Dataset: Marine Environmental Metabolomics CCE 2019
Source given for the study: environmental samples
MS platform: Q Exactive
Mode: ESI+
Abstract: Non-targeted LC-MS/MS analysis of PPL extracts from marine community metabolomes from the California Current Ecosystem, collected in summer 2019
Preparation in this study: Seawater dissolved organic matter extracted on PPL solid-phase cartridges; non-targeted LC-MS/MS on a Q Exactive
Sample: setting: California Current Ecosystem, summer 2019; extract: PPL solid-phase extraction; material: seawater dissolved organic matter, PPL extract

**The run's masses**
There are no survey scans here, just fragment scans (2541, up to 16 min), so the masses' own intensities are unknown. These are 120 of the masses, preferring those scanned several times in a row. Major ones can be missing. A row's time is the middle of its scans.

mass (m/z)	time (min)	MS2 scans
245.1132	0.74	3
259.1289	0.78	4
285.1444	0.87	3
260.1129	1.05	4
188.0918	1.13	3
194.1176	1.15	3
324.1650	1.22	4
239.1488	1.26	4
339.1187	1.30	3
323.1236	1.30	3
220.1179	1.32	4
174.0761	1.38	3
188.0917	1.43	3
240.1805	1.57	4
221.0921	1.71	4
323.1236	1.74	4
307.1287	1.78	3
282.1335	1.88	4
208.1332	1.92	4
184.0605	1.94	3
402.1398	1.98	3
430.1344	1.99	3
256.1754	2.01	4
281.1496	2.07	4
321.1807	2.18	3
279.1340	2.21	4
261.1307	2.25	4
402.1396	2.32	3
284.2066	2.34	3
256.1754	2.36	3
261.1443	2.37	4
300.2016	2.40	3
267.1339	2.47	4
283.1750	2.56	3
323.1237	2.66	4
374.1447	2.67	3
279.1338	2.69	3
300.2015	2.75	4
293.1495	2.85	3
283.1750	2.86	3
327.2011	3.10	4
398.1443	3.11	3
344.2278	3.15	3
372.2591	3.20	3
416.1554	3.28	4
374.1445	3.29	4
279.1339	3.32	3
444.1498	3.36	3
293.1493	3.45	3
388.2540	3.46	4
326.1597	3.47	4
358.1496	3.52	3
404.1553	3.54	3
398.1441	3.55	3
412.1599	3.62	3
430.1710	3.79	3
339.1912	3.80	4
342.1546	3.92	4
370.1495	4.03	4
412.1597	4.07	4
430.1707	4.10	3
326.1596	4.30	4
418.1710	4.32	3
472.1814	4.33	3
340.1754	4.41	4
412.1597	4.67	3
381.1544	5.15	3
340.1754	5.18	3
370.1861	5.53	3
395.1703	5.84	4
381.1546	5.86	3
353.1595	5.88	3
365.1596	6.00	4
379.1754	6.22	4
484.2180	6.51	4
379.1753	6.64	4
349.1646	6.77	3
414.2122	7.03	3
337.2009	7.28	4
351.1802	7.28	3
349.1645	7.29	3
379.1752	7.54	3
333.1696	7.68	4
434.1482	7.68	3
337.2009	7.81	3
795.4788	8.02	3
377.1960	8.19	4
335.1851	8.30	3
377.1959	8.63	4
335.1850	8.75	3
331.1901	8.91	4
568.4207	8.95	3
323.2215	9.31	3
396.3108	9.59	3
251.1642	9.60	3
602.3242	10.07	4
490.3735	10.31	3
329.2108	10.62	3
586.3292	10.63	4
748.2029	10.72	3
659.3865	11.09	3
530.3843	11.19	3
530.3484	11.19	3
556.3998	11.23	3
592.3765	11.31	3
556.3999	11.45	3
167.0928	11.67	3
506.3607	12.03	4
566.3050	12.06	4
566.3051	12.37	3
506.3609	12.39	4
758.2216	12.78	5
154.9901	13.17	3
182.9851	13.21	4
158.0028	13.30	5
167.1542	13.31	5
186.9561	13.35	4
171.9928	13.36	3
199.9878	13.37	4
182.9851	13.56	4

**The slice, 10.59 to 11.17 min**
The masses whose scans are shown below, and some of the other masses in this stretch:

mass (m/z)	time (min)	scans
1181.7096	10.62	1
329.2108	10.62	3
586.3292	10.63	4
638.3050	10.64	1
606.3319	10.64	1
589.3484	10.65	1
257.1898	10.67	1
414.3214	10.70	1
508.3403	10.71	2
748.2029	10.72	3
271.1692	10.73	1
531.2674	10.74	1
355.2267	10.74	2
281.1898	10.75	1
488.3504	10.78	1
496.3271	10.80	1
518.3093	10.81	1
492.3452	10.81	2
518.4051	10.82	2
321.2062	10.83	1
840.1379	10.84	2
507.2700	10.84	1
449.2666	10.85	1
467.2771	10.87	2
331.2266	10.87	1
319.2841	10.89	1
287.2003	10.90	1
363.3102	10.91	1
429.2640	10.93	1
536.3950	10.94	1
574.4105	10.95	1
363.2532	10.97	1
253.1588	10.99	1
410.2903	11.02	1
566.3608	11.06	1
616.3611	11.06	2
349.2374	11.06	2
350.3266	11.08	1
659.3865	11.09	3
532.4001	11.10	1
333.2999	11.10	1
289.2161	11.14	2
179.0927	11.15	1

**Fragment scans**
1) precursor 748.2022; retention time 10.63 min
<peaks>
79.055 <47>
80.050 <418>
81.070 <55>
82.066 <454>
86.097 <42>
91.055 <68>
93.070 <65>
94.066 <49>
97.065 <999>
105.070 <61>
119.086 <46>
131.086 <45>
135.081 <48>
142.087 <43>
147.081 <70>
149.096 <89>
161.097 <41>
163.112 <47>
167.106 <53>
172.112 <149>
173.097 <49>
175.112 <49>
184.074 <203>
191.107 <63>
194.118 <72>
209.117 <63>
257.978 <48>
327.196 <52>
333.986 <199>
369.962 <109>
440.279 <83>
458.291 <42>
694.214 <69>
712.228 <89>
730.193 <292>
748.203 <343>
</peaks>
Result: Losses from the precursor: H2O to 730.193. By mass alone: 172.112 C12H14N+, 105.070 C8H9+, 97.065 C6H9O+, 93.070 C7H9+, 91.055 C7H7+, 82.066 C5H8N+, 81.070 C6H9+, 80.050 C5H6N+. Candidate ion formulas, none certain: C32H40ClFNO16+ 0.34. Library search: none.

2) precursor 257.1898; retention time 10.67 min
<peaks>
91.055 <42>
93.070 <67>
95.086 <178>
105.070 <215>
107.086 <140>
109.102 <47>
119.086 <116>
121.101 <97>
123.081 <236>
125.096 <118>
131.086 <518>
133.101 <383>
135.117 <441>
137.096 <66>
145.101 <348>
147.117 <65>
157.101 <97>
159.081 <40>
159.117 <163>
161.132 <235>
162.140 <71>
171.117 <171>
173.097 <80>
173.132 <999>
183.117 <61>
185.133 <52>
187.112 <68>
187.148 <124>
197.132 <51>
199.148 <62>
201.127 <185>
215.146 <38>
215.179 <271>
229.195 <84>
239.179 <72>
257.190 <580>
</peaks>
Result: Ion formula C18H25O+; adduct and structure open. (p = 1.00).
Peak formulas, by exact mass:
- m/z 91.055 C7H7+
- m/z 93.070 C7H9+
- m/z 95.086 C7H11+
- m/z 105.070 C8H9+
- m/z 107.086 C8H11+
- m/z 109.102 C8H13+
- m/z 119.086 C9H11+
- m/z 121.101 C9H13+
- m/z 123.081 C8H11O+
- m/z 125.096 C8H13O+
- m/z 131.086 C10H11+
- m/z 133.101 C10H13+
- m/z 135.117 C10H15+
- m/z 137.096 C9H13O+
- m/z 147.117 C11H15+
- m/z 157.101 C12H13+
- m/z 159.117 C12H15+
- m/z 161.132 C12H17+
- m/z 171.117 C13H15+
- m/z 173.097 C12H13O+
- m/z 173.132 C13H17+
- m/z 183.117 C14H15+
- m/z 185.133 C14H17+
- m/z 187.112 C13H15O+
- m/z 187.148 C14H19+
- m/z 197.132 C15H17+
- m/z 199.148 C15H19+
- m/z 201.127 C14H17O+
- m/z 215.179 C16H23+
- m/z 229.195 C17H25+
- m/z 239.179 C18H23+
- m/z 257.190 C18H25O+ (precursor)

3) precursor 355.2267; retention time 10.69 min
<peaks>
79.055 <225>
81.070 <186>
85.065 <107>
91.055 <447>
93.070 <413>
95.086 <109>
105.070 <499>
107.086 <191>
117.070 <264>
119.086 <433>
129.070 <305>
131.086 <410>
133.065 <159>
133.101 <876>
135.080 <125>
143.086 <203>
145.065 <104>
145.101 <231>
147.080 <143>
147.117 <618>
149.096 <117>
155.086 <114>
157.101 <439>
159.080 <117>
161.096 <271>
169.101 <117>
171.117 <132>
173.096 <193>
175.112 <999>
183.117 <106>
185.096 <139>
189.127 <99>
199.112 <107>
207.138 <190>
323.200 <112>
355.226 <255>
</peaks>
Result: Ion formula C23H31O3+; adduct and structure open. (p = 1.00).
Peak formulas, by exact mass:
- m/z 79.055 C6H7+
- m/z 81.070 C6H9+
- m/z 85.065 C5H9O+
- m/z 91.055 C7H7+
- m/z 93.070 C7H9+
- m/z 95.086 C7H11+
- m/z 105.070 C8H9+
- m/z 107.086 C8H11+
- m/z 117.070 C9H9+
- m/z 119.086 C9H11+
- m/z 129.070 C10H9+
- m/z 131.086 C10H11+
- m/z 133.065 C9H9O+
- m/z 133.101 C10H13+
- m/z 135.080 C9H11O+
- m/z 143.086 C11H11+
- m/z 145.065 C10H9O+
- m/z 147.080 C10H11O+
- m/z 147.117 C11H15+
- m/z 149.096 C10H13O+
- m/z 155.086 C12H11+
- m/z 157.101 C12H13+
- m/z 159.080 C11H11O+
- m/z 161.096 C11H13O+
- m/z 169.101 C13H13+
- m/z 171.117 C13H15+
- m/z 173.096 C12H13O+
- m/z 175.112 C12H15O+
- m/z 183.117 C14H15+
- m/z 185.096 C13H13O+
- m/z 189.127 C13H17O+
- m/z 199.112 C14H15O+
- m/z 207.138 C13H19O2+
- m/z 323.200 C22H27O2+
- m/z 355.226 C23H31O3+ (precursor)

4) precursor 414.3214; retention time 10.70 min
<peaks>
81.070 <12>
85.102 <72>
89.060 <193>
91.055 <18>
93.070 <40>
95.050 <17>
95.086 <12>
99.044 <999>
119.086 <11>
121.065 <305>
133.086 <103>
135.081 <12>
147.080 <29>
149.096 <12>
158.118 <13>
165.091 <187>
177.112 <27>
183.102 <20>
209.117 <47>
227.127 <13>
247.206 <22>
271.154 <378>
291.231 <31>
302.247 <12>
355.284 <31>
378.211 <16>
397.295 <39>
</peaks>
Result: Ion C23H44NO5+, likely [M+NH4]+ of C23H40O5; structure open. (p = 0.95).
Peak formulas, by exact mass:
- m/z 85.102 C6H13+
- m/z 93.070 C7H9+
- m/z 99.044 C5H7O2+
- m/z 121.065 C8H9O+
- m/z 165.091 C10H13O2+
- m/z 209.117 C12H17O3+
- m/z 271.154 C14H23O5+

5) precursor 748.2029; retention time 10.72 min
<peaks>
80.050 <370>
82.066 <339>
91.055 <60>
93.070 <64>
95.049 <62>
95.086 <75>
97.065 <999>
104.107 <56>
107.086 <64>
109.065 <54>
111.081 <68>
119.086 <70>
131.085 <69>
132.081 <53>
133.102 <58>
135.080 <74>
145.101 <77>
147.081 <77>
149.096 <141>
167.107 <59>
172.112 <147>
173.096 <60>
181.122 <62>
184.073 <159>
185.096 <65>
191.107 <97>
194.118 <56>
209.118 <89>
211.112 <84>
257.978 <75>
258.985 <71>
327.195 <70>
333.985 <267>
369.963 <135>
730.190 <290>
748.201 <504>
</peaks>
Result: Formula only (level 4): C28H32F3N7O14, [M+H]+.
Peak formulas, by exact mass:
- m/z 82.066 C5H8N+
- m/z 95.049 C6H7O+
- m/z 95.086 C7H11+
- m/z 97.065 C6H9O+
- m/z 104.107 C5H14NO+
- m/z 109.065 C7H9O+
- m/z 111.081 C7H11O+
- m/z 119.086 C9H11+
- m/z 131.085 C10H11+
- m/z 132.081 C9H10N+
- m/z 133.102 C10H13+
- m/z 135.080 C9H11O+
- m/z 147.081 C10H11O+
- m/z 149.096 C10H13O+
- m/z 167.107 C10H15O2+
- m/z 181.122 C11H17O2+
- m/z 194.118 C11H16NO2+
- m/z 209.118 C12H17O3+
- m/z 369.963 C5H3F3N3O13+
- m/z 748.201 C28H33F3N7O14+ (precursor)

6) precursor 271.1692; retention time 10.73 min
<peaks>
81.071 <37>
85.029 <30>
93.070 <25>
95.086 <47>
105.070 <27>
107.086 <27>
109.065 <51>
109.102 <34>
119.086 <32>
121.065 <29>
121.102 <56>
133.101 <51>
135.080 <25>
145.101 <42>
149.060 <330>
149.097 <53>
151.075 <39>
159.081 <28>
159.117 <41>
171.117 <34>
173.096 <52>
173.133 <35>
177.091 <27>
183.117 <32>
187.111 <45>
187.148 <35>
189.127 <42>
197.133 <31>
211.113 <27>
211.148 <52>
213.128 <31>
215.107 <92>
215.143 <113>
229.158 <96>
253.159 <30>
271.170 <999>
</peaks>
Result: Ion formula C18H23O2+; adduct and structure open. (p = 1.00).
Peak formulas, by exact mass:
- m/z 81.071 C6H9+
- m/z 85.029 C4H5O2+
- m/z 93.070 C7H9+
- m/z 95.086 C7H11+
- m/z 105.070 C8H9+
- m/z 107.086 C8H11+
- m/z 109.065 C7H9O+
- m/z 109.102 C8H13+
- m/z 119.086 C9H11+
- m/z 121.065 C8H9O+
- m/z 121.102 C9H13+
- m/z 133.101 C10H13+
- m/z 135.080 C9H11O+
- m/z 149.060 C9H9O2+
- m/z 149.097 C10H13O+
- m/z 151.075 C9H11O2+
- m/z 159.081 C11H11O+
- m/z 159.117 C12H15+
- m/z 171.117 C13H15+
- m/z 173.096 C12H13O+
- m/z 173.133 C13H17+
- m/z 177.091 C11H13O2+
- m/z 183.117 C14H15+
- m/z 187.111 C13H15O+
- m/z 187.148 C14H19+
- m/z 189.127 C13H17O+
- m/z 197.133 C15H17+
- m/z 211.113 C15H15O+
- m/z 211.148 C16H19+
- m/z 213.128 C15H17O+
- m/z 215.107 C14H15O2+
- m/z 215.143 C15H19O+
- m/z 253.159 C18H21O+
- m/z 271.170 C18H23O2+ (precursor)

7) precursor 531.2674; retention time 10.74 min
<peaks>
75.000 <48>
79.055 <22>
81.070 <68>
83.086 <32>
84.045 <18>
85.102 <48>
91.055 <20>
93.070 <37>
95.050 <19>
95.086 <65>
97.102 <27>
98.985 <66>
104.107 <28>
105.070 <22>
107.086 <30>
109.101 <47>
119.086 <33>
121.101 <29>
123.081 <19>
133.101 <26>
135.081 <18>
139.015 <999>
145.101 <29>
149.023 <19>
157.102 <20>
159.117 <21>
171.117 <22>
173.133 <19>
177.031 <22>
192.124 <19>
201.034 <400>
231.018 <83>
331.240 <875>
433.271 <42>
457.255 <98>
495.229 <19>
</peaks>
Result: By mass alone: 95.086 C7H11+, 81.070 C6H9+. Candidate ion formulas, none certain: C26H40N2NaO8+ 0.22. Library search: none.

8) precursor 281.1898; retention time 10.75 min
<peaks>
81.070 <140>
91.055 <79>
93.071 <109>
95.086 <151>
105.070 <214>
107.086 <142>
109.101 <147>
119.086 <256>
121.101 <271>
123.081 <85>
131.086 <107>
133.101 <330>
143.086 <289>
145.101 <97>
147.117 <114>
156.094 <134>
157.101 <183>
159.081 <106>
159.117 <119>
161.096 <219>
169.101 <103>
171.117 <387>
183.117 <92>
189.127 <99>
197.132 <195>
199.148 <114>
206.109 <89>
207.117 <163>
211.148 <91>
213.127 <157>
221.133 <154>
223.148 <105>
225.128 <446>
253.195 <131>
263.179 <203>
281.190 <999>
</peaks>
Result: Ion formula C20H25O+; adduct and structure open. (p = 1.00).
Peak formulas, by exact mass:
- m/z 81.070 C6H9+
- m/z 91.055 C7H7+
- m/z 93.071 C7H9+
- m/z 95.086 C7H11+
- m/z 105.070 C8H9+
- m/z 107.086 C8H11+
- m/z 109.101 C8H13+
- m/z 119.086 C9H11+
- m/z 121.101 C9H13+
- m/z 123.081 C8H11O+
- m/z 131.086 C10H11+
- m/z 133.101 C10H13+
- m/z 143.086 C11H11+
- m/z 147.117 C11H15+
- m/z 156.094 C12H12+•
- m/z 157.101 C12H13+
- m/z 159.081 C11H11O+
- m/z 159.117 C12H15+
- m/z 161.096 C11H13O+
- m/z 169.101 C13H13+
- m/z 171.117 C13H15+
- m/z 183.117 C14H15+
- m/z 189.127 C13H17O+
- m/z 197.132 C15H17+
- m/z 199.148 C15H19+
- m/z 206.109 C16H14+•
- m/z 207.117 C16H15+
- m/z 211.148 C16H19+
- m/z 213.127 C15H17O+
- m/z 221.133 C17H17+
- m/z 223.148 C17H19+
- m/z 225.128 C16H17O+
- m/z 253.195 C19H25+
- m/z 281.190 C20H25O+ (precursor)

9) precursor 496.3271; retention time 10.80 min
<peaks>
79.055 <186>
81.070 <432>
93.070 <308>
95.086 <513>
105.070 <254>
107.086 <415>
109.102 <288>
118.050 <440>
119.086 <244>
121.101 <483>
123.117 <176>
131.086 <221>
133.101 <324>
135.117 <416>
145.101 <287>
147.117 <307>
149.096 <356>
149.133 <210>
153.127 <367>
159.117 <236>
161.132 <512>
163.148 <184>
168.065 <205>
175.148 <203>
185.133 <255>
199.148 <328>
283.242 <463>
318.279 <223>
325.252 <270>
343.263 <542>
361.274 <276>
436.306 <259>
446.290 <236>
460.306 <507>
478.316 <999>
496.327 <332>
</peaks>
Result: Ion formula C27H46NO7+; adduct and structure open. (p = 0.98).
Peak formulas, by exact mass:
- m/z 79.055 C6H7+
- m/z 81.070 C6H9+
- m/z 93.070 C7H9+
- m/z 95.086 C7H11+
- m/z 105.070 C8H9+
- m/z 107.086 C8H11+
- m/z 109.102 C8H13+
- m/z 118.050 C4H8NO3+
- m/z 119.086 C9H11+
- m/z 121.101 C9H13+
- m/z 123.117 C9H15+
- m/z 131.086 C10H11+
- m/z 133.101 C10H13+
- m/z 135.117 C10H15+
- m/z 147.117 C11H15+
- m/z 149.096 C10H13O+
- m/z 149.133 C11H17+
- m/z 153.127 C10H17O+
- m/z 159.117 C12H15+
- m/z 161.132 C12H17+
- m/z 163.148 C12H19+
- m/z 168.065 C8H10NO3+
- m/z 175.148 C13H19+
- m/z 185.133 C14H17+
- m/z 199.148 C15H19+
- m/z 283.242 C21H31+
- m/z 318.279 C21H36NO+
- m/z 343.263 C23H35O2+
- m/z 361.274 C23H37O3+
- m/z 436.306 C25H42NO5+
- m/z 446.290 C26H40NO5+
- m/z 478.316 C27H44NO6+
- m/z 496.327 C27H46NO7+ (precursor)

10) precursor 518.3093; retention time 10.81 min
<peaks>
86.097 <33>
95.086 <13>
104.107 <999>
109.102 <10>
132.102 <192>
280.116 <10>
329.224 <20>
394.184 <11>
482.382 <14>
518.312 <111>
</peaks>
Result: Ion formula C27H45NNaO7+; adduct and structure open. Another ion of the same compound would help confirm this. (p = 0.91).
Peak formulas, by exact mass:
- m/z 104.107 C5H14NO+
- m/z 132.102 C6H14NO2+
- m/z 518.312 C27H45NNaO7+ (precursor)

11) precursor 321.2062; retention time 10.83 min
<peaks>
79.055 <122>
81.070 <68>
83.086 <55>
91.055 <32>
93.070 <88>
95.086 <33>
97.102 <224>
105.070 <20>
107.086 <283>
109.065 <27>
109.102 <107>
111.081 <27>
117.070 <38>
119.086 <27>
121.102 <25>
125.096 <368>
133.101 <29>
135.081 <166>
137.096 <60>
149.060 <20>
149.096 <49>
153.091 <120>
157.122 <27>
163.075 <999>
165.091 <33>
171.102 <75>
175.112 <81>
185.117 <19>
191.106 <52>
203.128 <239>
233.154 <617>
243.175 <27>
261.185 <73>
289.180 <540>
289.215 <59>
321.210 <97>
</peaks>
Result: Ion C19H29O4+, likely [M+H]+ of C19H28O4; structure open. (p = 0.98).
Peak formulas, by exact mass:
- m/z 79.055 C6H7+
- m/z 81.070 C6H9+
- m/z 83.086 C6H11+
- m/z 93.070 C7H9+
- m/z 97.102 C7H13+
- m/z 107.086 C8H11+
- m/z 109.102 C8H13+
- m/z 125.096 C8H13O+
- m/z 135.081 C9H11O+
- m/z 137.096 C9H13O+
- m/z 149.096 C10H13O+
- m/z 153.091 C9H13O2+
- m/z 163.075 C10H11O2+
- m/z 171.102 C9H15O3+
- m/z 175.112 C12H15O+
- m/z 191.106 C12H15O2+
- m/z 203.128 C10H19O4+
- m/z 233.154 C15H21O2+
- m/z 261.185 C17H25O2+
- m/z 289.180 C18H25O3+
- m/z 321.210 C19H29O4+ (precursor)

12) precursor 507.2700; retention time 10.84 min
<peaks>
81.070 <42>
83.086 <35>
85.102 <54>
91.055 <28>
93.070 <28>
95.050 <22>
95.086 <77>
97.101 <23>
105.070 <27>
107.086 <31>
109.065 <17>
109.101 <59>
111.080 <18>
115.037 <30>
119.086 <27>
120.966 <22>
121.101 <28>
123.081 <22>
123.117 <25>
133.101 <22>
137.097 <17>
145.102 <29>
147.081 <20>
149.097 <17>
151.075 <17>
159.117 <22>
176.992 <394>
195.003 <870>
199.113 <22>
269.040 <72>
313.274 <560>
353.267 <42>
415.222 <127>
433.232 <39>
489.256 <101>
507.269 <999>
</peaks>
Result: Lipid LPG 16:0 (C22H45O9P, [M+Na]+); chains and positions are not fixed. (p = 0.91).
Peak formulas, by exact mass:
- m/z 81.070 C6H9+
- m/z 83.086 C6H11+
- m/z 85.102 C6H13+
- m/z 95.086 C7H11+
- m/z 109.101 C8H13+
- m/z 176.992 C3H7NaO5P+
- m/z 195.003 C3H9NaO6P+
- m/z 269.040 C6H15NaO8P+
- m/z 353.267 C19H38NaO4+
- m/z 507.269 C22H45NaO9P+ (precursor)

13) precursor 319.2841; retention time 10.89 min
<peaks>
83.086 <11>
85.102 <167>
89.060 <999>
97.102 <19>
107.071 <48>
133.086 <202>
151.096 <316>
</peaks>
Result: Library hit: Triethylene Glycol Monododecyl Ether; C18H38O4; [M+H]+; CCCCCCCCCCCCOCCOCCOCCO. Branching and double-bond position are not determined by this spectrum.
Peak formulas, by exact mass:
- m/z 85.102 C6H13+
- m/z 97.102 C7H13+
- m/z 107.071 C4H11O3+
- m/z 151.096 C6H15O4+

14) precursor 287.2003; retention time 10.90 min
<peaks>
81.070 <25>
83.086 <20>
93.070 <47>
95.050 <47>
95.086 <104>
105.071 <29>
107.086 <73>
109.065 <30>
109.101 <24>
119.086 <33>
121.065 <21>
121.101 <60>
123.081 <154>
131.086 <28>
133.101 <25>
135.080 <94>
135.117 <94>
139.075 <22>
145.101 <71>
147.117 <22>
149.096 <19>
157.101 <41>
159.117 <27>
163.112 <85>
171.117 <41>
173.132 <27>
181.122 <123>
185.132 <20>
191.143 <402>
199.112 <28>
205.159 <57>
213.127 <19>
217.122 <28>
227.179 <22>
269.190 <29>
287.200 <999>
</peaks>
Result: Ion formula C19H27O2+; adduct and structure open. (p = 1.00).
Peak formulas, by exact mass:
- m/z 81.070 C6H9+
- m/z 83.086 C6H11+
- m/z 93.070 C7H9+
- m/z 95.050 C6H7O+
- m/z 95.086 C7H11+
- m/z 105.071 C8H9+
- m/z 107.086 C8H11+
- m/z 109.065 C7H9O+
- m/z 109.101 C8H13+
- m/z 119.086 C9H11+
- m/z 121.065 C8H9O+
- m/z 121.101 C9H13+
- m/z 123.081 C8H11O+
- m/z 131.086 C10H11+
- m/z 133.101 C10H13+
- m/z 135.080 C9H11O+
- m/z 135.117 C10H15+
- m/z 139.075 C8H11O2+
- m/z 147.117 C11H15+
- m/z 149.096 C10H13O+
- m/z 157.101 C12H13+
- m/z 159.117 C12H15+
- m/z 163.112 C11H15O+
- m/z 171.117 C13H15+
- m/z 173.132 C13H17+
- m/z 181.122 C11H17O2+
- m/z 185.132 C14H17+
- m/z 191.143 C13H19O+
- m/z 199.112 C14H15O+
- m/z 205.159 C14H21O+
- m/z 213.127 C15H17O+
- m/z 217.122 C14H17O2+
- m/z 227.179 C17H23+
- m/z 269.190 C19H25O+
- m/z 287.200 C19H27O2+ (precursor)

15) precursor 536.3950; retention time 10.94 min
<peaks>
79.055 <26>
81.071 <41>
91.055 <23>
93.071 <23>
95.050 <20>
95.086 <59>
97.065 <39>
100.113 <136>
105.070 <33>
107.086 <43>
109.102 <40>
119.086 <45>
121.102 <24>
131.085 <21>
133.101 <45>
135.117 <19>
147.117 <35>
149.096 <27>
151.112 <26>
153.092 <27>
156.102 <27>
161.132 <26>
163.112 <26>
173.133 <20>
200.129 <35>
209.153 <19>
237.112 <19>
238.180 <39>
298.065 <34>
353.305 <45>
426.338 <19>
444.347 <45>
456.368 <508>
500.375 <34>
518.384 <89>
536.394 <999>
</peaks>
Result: Ion formula probably C31H54NO6+. (p = 0.83).
Peak formulas, by exact mass:
- m/z 79.055 C6H7+
- m/z 81.071 C6H9+
- m/z 91.055 C7H7+
- m/z 93.071 C7H9+
- m/z 95.050 C6H7O+
- m/z 95.086 C7H11+
- m/z 97.065 C6H9O+
- m/z 100.113 C6H14N+
- m/z 105.070 C8H9+
- m/z 107.086 C8H11+
- m/z 109.102 C8H13+
- m/z 119.086 C9H11+
- m/z 121.102 C9H13+
- m/z 131.085 C10H11+
- m/z 133.101 C10H13+
- m/z 147.117 C11H15+
- m/z 149.096 C10H13O+
- m/z 151.112 C10H15O+
- m/z 153.092 C9H13O2+
- m/z 156.102 C8H14NO2+
- m/z 161.132 C12H17+
- m/z 163.112 C11H15O+
- m/z 200.129 C10H18NO3+
- m/z 238.180 C14H24NO2+
- m/z 456.368 C26H50NO5+
- m/z 500.375 C31H50NO4+
- m/z 536.394 C31H54NO6+ (precursor)

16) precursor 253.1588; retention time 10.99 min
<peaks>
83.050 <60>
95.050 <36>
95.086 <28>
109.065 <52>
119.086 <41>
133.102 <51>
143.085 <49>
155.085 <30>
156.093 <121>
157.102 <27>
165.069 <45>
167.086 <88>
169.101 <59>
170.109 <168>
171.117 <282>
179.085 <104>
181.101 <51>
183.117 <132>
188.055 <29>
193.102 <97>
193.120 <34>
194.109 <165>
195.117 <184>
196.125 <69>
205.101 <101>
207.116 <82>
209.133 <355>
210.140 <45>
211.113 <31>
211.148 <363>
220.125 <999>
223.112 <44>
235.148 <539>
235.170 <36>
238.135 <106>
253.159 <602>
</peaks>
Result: Ion formula C18H21O+; adduct and structure open. (p = 0.99).
Peak formulas, by exact mass:
- m/z 83.050 C5H7O+
- m/z 109.065 C7H9O+
- m/z 119.086 C9H11+
- m/z 133.102 C10H13+
- m/z 143.085 C11H11+
- m/z 156.093 C12H12+•
- m/z 165.069 C13H9+
- m/z 167.086 C13H11+
- m/z 169.101 C13H13+
- m/z 170.109 C13H14+•
- m/z 171.117 C13H15+
- m/z 179.085 C14H11+
- m/z 181.101 C14H13+
- m/z 183.117 C14H15+
- m/z 193.102 C15H13+
- m/z 194.109 C15H14+•
- m/z 195.117 C15H15+
- m/z 205.101 C16H13+
- m/z 209.133 C16H17+
- m/z 211.148 C16H19+
- m/z 220.125 C17H16+•
- m/z 223.112 C16H15O+
- m/z 235.148 C18H19+
- m/z 238.135 C17H18O+•
- m/z 253.159 C18H21O+ (precursor)

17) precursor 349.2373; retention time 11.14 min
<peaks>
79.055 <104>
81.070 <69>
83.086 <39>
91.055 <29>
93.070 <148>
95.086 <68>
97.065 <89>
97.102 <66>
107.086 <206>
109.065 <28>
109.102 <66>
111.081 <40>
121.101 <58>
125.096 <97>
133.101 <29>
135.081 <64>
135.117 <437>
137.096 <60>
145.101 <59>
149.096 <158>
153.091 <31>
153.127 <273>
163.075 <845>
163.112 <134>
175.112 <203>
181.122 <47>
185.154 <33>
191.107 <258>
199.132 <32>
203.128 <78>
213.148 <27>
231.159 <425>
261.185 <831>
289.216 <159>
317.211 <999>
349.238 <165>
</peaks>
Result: Ion C21H33O4+, likely [M+H]+ of C21H32O4; structure open. (p = 0.90).
Peak formulas, by exact mass:
- m/z 79.055 C6H7+
- m/z 81.070 C6H9+
- m/z 93.070 C7H9+
- m/z 95.086 C7H11+
- m/z 97.065 C6H9O+
- m/z 97.102 C7H13+
- m/z 107.086 C8H11+
- m/z 109.102 C8H13+
- m/z 121.101 C9H13+
- m/z 125.096 C8H13O+
- m/z 135.081 C9H11O+
- m/z 135.117 C10H15+
- m/z 137.096 C9H13O+
- m/z 149.096 C10H13O+
- m/z 153.127 C10H17O+
- m/z 163.075 C10H11O2+
- m/z 163.112 C11H15O+
- m/z 175.112 C12H15O+
- m/z 181.122 C11H17O2+
- m/z 191.107 C12H15O2+
- m/z 203.128 C10H19O4+
- m/z 231.159 C12H23O4+
- m/z 261.185 C17H25O2+
- m/z 289.216 C19H29O2+
- m/z 317.211 C20H29O3+
- m/z 349.238 C21H33O4+ (precursor)

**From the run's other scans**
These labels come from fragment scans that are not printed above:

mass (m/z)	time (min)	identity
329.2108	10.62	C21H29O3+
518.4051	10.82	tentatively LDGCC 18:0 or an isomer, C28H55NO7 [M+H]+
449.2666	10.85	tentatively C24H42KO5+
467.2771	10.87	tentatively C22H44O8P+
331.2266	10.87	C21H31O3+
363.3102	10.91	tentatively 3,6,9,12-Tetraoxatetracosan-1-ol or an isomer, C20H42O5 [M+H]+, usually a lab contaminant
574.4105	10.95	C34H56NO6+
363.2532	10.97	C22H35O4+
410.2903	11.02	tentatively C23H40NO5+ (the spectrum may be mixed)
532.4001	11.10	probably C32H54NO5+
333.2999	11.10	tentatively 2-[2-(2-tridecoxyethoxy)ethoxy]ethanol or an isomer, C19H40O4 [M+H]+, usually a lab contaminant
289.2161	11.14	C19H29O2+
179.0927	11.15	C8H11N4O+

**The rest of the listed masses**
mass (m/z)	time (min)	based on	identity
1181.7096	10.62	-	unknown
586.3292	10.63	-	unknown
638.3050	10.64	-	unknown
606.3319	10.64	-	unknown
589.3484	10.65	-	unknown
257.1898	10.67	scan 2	C18H25O+
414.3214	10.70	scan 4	probably C23H40O5 [M+NH4]+
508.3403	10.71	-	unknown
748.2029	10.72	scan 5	probably C28H32F3N7O14 [M+H]+
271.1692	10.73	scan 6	C18H23O2+
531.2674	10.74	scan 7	unknown
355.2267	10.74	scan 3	C23H31O3+
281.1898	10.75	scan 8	C20H25O+
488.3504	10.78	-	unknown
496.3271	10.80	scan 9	C27H46NO7+
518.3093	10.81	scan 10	probably C27H45NNaO7+
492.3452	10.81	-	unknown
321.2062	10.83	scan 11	probably C19H28O4 [M+H]+
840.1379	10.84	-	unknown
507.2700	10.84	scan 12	LPG 16:0, C22H45O9P [M+Na]+
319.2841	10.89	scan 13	putatively Triethylene Glycol Monododecyl Ether or an isomer, C18H38O4 [M+H]+, usually a lab contaminant
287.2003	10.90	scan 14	C19H27O2+
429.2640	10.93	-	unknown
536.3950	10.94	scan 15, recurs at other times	tentatively C31H54NO6+ (perhaps background, or a peak's tail)
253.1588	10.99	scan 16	C18H21O+
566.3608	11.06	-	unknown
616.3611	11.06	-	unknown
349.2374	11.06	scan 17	probably C21H32O4 [M+H]+
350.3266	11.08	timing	probably [M+NH4]+ of the molecule that gives 333.2999 (tentatively 2-[2-(2-tridecoxyethoxy)ethoxy]ethanol or an isomer), usually a lab contaminant
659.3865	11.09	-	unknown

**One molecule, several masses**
- At 11.10 min, 2 masses probably come from one molecule, tentatively 2-[2-(2-tridecoxyethoxy)ethoxy]ethanol or an isomer (C19H40O4), usually a lab contaminant: 333.2999 [M+H]+ and 350.3266 [M+NH4]+.